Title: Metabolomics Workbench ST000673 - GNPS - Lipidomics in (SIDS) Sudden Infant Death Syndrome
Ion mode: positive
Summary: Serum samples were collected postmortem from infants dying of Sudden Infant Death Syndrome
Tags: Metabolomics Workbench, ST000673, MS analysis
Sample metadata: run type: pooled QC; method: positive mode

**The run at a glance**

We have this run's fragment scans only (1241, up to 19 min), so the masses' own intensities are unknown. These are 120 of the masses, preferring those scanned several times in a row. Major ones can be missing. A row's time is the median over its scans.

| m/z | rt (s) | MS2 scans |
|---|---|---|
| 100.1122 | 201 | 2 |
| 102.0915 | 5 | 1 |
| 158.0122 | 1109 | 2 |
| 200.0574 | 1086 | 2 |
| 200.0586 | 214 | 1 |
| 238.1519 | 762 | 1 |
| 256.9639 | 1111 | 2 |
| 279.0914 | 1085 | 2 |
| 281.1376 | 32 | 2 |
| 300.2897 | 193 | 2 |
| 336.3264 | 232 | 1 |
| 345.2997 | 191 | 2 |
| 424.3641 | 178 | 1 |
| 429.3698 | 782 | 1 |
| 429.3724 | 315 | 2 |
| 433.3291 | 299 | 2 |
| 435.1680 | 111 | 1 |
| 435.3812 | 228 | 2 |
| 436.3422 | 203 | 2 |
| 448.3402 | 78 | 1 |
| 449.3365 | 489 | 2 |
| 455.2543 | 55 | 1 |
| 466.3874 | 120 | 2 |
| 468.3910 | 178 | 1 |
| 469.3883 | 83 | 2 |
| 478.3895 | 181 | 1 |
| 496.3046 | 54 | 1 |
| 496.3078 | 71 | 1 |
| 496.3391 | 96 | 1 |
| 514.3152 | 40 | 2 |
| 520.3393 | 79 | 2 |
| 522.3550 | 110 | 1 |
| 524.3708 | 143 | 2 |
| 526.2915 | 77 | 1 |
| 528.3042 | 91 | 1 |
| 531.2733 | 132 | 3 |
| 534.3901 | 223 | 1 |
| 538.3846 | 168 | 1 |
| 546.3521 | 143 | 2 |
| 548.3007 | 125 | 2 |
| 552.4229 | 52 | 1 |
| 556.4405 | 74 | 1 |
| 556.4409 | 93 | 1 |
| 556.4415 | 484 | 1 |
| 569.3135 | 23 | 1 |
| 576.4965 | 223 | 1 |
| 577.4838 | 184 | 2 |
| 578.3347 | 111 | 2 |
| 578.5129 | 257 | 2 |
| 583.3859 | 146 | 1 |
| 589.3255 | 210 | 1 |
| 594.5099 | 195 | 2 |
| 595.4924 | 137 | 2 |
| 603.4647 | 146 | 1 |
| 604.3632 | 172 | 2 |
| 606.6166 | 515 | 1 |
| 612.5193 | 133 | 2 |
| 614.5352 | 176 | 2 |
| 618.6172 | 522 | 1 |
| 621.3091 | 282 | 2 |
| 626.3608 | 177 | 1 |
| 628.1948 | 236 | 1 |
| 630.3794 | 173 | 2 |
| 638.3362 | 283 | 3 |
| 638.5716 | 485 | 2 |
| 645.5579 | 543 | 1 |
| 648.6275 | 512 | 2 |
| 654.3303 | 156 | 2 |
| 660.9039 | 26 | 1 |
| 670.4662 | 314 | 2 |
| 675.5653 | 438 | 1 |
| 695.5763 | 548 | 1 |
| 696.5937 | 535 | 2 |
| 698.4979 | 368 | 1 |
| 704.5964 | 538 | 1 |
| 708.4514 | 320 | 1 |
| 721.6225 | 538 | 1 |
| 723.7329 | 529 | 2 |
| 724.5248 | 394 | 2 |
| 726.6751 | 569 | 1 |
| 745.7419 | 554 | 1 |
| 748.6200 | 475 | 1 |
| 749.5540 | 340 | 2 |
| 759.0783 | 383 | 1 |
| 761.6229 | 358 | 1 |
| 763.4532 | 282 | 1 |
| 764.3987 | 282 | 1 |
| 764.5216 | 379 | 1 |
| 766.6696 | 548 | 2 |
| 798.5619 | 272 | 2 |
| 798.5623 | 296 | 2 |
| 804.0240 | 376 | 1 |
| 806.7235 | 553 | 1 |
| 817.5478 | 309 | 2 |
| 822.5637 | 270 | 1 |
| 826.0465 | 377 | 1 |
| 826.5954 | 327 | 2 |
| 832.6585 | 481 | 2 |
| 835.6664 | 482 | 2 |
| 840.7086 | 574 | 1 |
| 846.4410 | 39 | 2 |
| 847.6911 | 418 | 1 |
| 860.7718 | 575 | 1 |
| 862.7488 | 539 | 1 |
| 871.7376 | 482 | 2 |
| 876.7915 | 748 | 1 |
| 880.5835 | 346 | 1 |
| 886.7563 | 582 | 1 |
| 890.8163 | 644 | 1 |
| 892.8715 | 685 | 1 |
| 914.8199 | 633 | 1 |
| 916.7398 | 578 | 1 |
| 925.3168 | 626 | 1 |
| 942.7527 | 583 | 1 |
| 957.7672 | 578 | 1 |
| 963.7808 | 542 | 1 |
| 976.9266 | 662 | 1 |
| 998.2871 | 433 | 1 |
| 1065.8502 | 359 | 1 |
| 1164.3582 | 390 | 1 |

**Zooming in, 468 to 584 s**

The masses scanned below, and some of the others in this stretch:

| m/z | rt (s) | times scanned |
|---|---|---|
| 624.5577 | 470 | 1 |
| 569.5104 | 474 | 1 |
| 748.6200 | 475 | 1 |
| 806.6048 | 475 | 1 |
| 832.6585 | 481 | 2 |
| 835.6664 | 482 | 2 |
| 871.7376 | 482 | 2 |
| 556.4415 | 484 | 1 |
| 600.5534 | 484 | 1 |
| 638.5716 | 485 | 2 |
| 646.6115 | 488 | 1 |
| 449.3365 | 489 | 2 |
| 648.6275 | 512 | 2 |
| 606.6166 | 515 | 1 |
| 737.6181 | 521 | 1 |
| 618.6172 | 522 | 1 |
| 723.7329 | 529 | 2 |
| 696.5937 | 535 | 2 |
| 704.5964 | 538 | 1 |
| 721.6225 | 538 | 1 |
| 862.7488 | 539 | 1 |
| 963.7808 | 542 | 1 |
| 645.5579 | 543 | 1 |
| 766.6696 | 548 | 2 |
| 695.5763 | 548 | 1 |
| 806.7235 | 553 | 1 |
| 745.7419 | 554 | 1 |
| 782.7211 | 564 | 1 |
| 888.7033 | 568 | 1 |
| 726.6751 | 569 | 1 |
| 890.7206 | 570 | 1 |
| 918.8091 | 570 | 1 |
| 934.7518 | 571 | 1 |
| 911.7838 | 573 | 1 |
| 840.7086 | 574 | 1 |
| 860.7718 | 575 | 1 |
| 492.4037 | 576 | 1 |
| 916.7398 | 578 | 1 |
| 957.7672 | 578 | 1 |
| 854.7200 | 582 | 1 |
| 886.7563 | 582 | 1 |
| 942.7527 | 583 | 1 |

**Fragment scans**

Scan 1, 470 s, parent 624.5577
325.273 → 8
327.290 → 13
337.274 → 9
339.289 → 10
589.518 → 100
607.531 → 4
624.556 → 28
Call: C38H74NO5+; most likely C38H70O5 as [M+NH4]+. No structure assigned. Class: Glycerolipids.
Fragment ions: m/z 325.273 C20H37O3+ | m/z 327.290 C20H39O3+ | m/z 337.274 C21H37O3+ | m/z 339.289 C21H39O3+ | m/z 589.518 C38H69O4+ | m/z 624.556 C38H74NO5+ precursor

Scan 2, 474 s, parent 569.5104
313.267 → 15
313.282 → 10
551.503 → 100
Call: C35H69O5+; most likely C35H68O5 as [M+H]+. No structure assigned. Class: Glycerolipids.
Fragment ions: m/z 551.503 C35H67O4+

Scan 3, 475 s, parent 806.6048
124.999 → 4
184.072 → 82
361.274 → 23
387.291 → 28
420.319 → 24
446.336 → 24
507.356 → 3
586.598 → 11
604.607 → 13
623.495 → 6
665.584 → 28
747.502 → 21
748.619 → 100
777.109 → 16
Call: Formula only (level 4): ion C47H85NO7P+; adduct uncertain.
Fragment ions: m/z 184.072 C5H15NO4P+ | m/z 361.274 C23H37O3+ | m/z 387.291 C25H39O3+

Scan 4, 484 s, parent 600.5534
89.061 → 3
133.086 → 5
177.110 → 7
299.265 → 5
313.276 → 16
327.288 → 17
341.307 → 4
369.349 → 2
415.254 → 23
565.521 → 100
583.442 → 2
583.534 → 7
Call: Tentative composition C36H74NO5+.
Fragment ions: m/z 313.276 C22H35N+• | m/z 327.288 C20H39O3+ | m/z 341.307 C21H41O3+ | m/z 565.521 C36H69O4+

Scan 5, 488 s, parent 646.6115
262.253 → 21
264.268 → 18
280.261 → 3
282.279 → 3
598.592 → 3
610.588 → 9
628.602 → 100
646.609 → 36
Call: Ion formula C42H80NO3+; adduct and structure open. Class: Sphingolipids.
Fragment ions: m/z 262.253 C18H32N+ | m/z 264.268 C18H34N+ | m/z 628.602 C42H78NO2+ | m/z 646.609 C42H80NO3+ precursor

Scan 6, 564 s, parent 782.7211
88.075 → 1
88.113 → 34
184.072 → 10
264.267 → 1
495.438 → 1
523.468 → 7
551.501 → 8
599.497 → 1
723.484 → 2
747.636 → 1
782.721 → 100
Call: Ion formula C48H96NO6+; adduct and structure open.
Fragment ions: m/z 551.501 C35H67O4+ | m/z 782.721 C48H96NO6+ precursor

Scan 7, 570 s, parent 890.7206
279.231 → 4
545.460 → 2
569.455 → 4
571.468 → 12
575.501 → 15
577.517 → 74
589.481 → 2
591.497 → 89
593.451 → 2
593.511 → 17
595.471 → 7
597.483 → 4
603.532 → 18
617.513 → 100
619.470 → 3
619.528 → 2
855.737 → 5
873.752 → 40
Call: Tentative composition C57H96NO6+.
Fragment ions: m/z 575.501 C37H67O4+ | m/z 577.517 C37H69O4+ | m/z 591.497 C37H67O5+ | m/z 593.511 C37H69O5+ | m/z 595.471 C39H63O4+ | m/z 603.532 C39H71O4+ | m/z 617.513 C39H69O5+

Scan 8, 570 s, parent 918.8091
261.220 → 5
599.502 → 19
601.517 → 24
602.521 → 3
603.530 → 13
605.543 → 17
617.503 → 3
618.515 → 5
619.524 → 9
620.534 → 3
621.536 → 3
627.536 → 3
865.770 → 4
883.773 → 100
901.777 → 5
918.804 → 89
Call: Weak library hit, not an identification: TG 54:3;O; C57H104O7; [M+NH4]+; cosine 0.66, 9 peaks. Neutral losses: H2O + NH3 to 883.773.

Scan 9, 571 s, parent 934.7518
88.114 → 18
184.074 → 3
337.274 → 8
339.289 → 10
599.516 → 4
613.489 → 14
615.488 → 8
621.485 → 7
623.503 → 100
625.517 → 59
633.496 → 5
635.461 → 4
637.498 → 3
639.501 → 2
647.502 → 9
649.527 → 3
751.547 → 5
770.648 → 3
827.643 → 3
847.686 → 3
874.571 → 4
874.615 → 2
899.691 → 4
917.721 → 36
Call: Tentative composition C59H100NO7+.
Fragment ions: m/z 337.274 C21H37O3+ | m/z 339.289 C21H39O3+ | m/z 621.485 C41H65O4+ | m/z 623.503 C41H67O4+ | m/z 625.517 C41H69O4+ | m/z 647.502 C43H67O4+ | m/z 751.547 C47H75O7+ | m/z 917.721 C59H97O7+

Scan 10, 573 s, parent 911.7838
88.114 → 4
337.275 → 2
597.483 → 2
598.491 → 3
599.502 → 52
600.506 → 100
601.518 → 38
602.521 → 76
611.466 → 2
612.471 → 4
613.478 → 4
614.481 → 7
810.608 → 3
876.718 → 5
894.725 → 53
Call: Tentative composition C58H104NO6+. The selected precursor is its M+1 isotope peak.

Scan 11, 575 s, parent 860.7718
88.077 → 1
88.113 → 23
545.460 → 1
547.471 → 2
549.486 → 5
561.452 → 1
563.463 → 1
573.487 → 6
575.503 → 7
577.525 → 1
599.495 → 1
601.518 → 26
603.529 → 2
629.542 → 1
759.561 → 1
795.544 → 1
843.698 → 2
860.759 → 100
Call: Ion formula C54H102NO6+; adduct and structure open.
Fragment ions: m/z 547.471 C35H63O4+ | m/z 549.486 C35H65O4+ | m/z 561.452 C35H61O5+ | m/z 573.487 C37H65O4+ | m/z 575.503 C37H67O4+ | m/z 601.518 C39H69O4+

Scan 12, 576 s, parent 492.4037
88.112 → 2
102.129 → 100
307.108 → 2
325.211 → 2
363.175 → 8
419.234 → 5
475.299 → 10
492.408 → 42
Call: Formula candidates: C30H54NO4+ 0.50. By mass alone: 102.129 C6H16N+.

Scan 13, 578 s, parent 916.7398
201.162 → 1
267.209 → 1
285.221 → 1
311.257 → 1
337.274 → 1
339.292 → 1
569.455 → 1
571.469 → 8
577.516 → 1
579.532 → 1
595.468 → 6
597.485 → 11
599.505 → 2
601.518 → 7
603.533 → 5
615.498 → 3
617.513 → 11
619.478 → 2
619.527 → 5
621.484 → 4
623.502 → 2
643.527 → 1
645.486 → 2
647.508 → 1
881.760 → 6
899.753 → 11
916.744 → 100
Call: triacylglycerol; TG 56:10; C59H94O6; [M+NH4]+.
Fragment ions: m/z 285.221 C20H29O+ | m/z 311.257 C19H35O3+ | m/z 337.274 C21H37O3+ | m/z 569.455 C37H61O4+ | m/z 571.469 C37H63O4+ | m/z 577.516 C37H69O4+ | m/z 579.532 C37H71O4+ | m/z 597.485 C39H65O4+ | m/z 599.505 C39H67O4+ | m/z 601.518 C39H69O4+ | m/z 603.533 C39H71O4+ | m/z 615.498 C39H67O5+ | m/z 617.513 C39H69O5+ | m/z 619.478 C37H65NO6+• | m/z 619.527 C39H71O5+ | m/z 623.502 C41H67O4+ | m/z 643.527 C41H71O5+ | m/z 645.486 C43H65O4+ | m/z 916.744 C59H98NO6+ precursor

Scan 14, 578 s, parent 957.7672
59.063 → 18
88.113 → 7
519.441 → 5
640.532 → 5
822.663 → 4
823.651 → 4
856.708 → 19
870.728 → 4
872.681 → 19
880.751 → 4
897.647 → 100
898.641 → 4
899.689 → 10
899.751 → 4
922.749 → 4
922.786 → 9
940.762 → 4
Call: Tentative composition C61H101N2O6+. This ion alone may not settle the call.

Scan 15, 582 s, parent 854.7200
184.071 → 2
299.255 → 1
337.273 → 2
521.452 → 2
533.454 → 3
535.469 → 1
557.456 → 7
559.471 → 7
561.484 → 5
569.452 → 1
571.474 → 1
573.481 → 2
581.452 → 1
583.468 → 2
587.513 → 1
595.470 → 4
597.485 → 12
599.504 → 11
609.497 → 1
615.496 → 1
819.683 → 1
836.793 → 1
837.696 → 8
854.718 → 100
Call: [M+NH4]+ of TG 51:6, C54H92O6 (rule-based lipid annotation).
Fragment ions: m/z 337.273 C21H37O3+ | m/z 533.454 C34H61O4+ | m/z 535.469 C34H63O4+ | m/z 557.456 C36H61O4+ | m/z 559.471 C36H63O4+ | m/z 571.474 C37H63O4+ | m/z 595.470 C39H63O4+ | m/z 597.485 C39H65O4+ | m/z 599.504 C39H67O4+ | m/z 615.496 C39H67O5+ | m/z 819.683 C54H91O5+ | m/z 837.696 C54H93O6+ | m/z 854.718 C54H96NO6+ precursor

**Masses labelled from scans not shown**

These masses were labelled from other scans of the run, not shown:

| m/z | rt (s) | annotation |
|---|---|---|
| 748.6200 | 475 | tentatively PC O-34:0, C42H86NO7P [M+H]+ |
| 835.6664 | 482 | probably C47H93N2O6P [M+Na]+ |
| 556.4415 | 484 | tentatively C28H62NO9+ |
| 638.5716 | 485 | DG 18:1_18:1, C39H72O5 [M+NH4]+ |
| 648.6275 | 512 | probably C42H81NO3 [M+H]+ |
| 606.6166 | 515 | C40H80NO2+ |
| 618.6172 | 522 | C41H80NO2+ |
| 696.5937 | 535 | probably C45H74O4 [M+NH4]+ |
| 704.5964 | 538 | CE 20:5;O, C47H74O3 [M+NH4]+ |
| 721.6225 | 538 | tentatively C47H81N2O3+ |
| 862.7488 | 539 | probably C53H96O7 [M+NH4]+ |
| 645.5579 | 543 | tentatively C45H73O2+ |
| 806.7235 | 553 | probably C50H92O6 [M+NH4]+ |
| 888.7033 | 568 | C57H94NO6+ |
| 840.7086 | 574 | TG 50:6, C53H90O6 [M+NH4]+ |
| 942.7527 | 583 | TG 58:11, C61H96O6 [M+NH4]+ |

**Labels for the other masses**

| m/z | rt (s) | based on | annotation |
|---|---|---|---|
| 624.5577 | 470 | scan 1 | probably C38H70O5 [M+NH4]+ |
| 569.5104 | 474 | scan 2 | probably C35H68O5 [M+H]+ |
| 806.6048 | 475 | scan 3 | C47H85NO7P+ |
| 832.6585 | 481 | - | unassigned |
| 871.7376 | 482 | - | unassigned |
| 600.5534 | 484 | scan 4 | tentatively C36H74NO5+ |
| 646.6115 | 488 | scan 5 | C42H80NO3+ |
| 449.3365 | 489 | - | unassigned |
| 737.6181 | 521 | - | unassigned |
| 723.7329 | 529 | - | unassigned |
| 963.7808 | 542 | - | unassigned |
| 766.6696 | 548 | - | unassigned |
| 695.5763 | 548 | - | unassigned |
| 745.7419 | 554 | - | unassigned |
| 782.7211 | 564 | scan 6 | C48H96NO6+ |
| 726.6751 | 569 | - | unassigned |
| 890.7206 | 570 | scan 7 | tentatively C57H96NO6+ |
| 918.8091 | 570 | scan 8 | unassigned |
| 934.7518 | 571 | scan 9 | tentatively C59H100NO7+ |
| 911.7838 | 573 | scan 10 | perhaps an isotope peak of C58H104NO6+ |
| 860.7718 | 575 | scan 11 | C54H102NO6+ |
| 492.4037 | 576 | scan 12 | unassigned |
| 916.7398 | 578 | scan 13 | TG 56:10, C59H94O6 [M+NH4]+ |
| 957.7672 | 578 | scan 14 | tentatively C61H101N2O6+ |
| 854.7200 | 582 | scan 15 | TG 51:6, C54H92O6 [M+NH4]+ |
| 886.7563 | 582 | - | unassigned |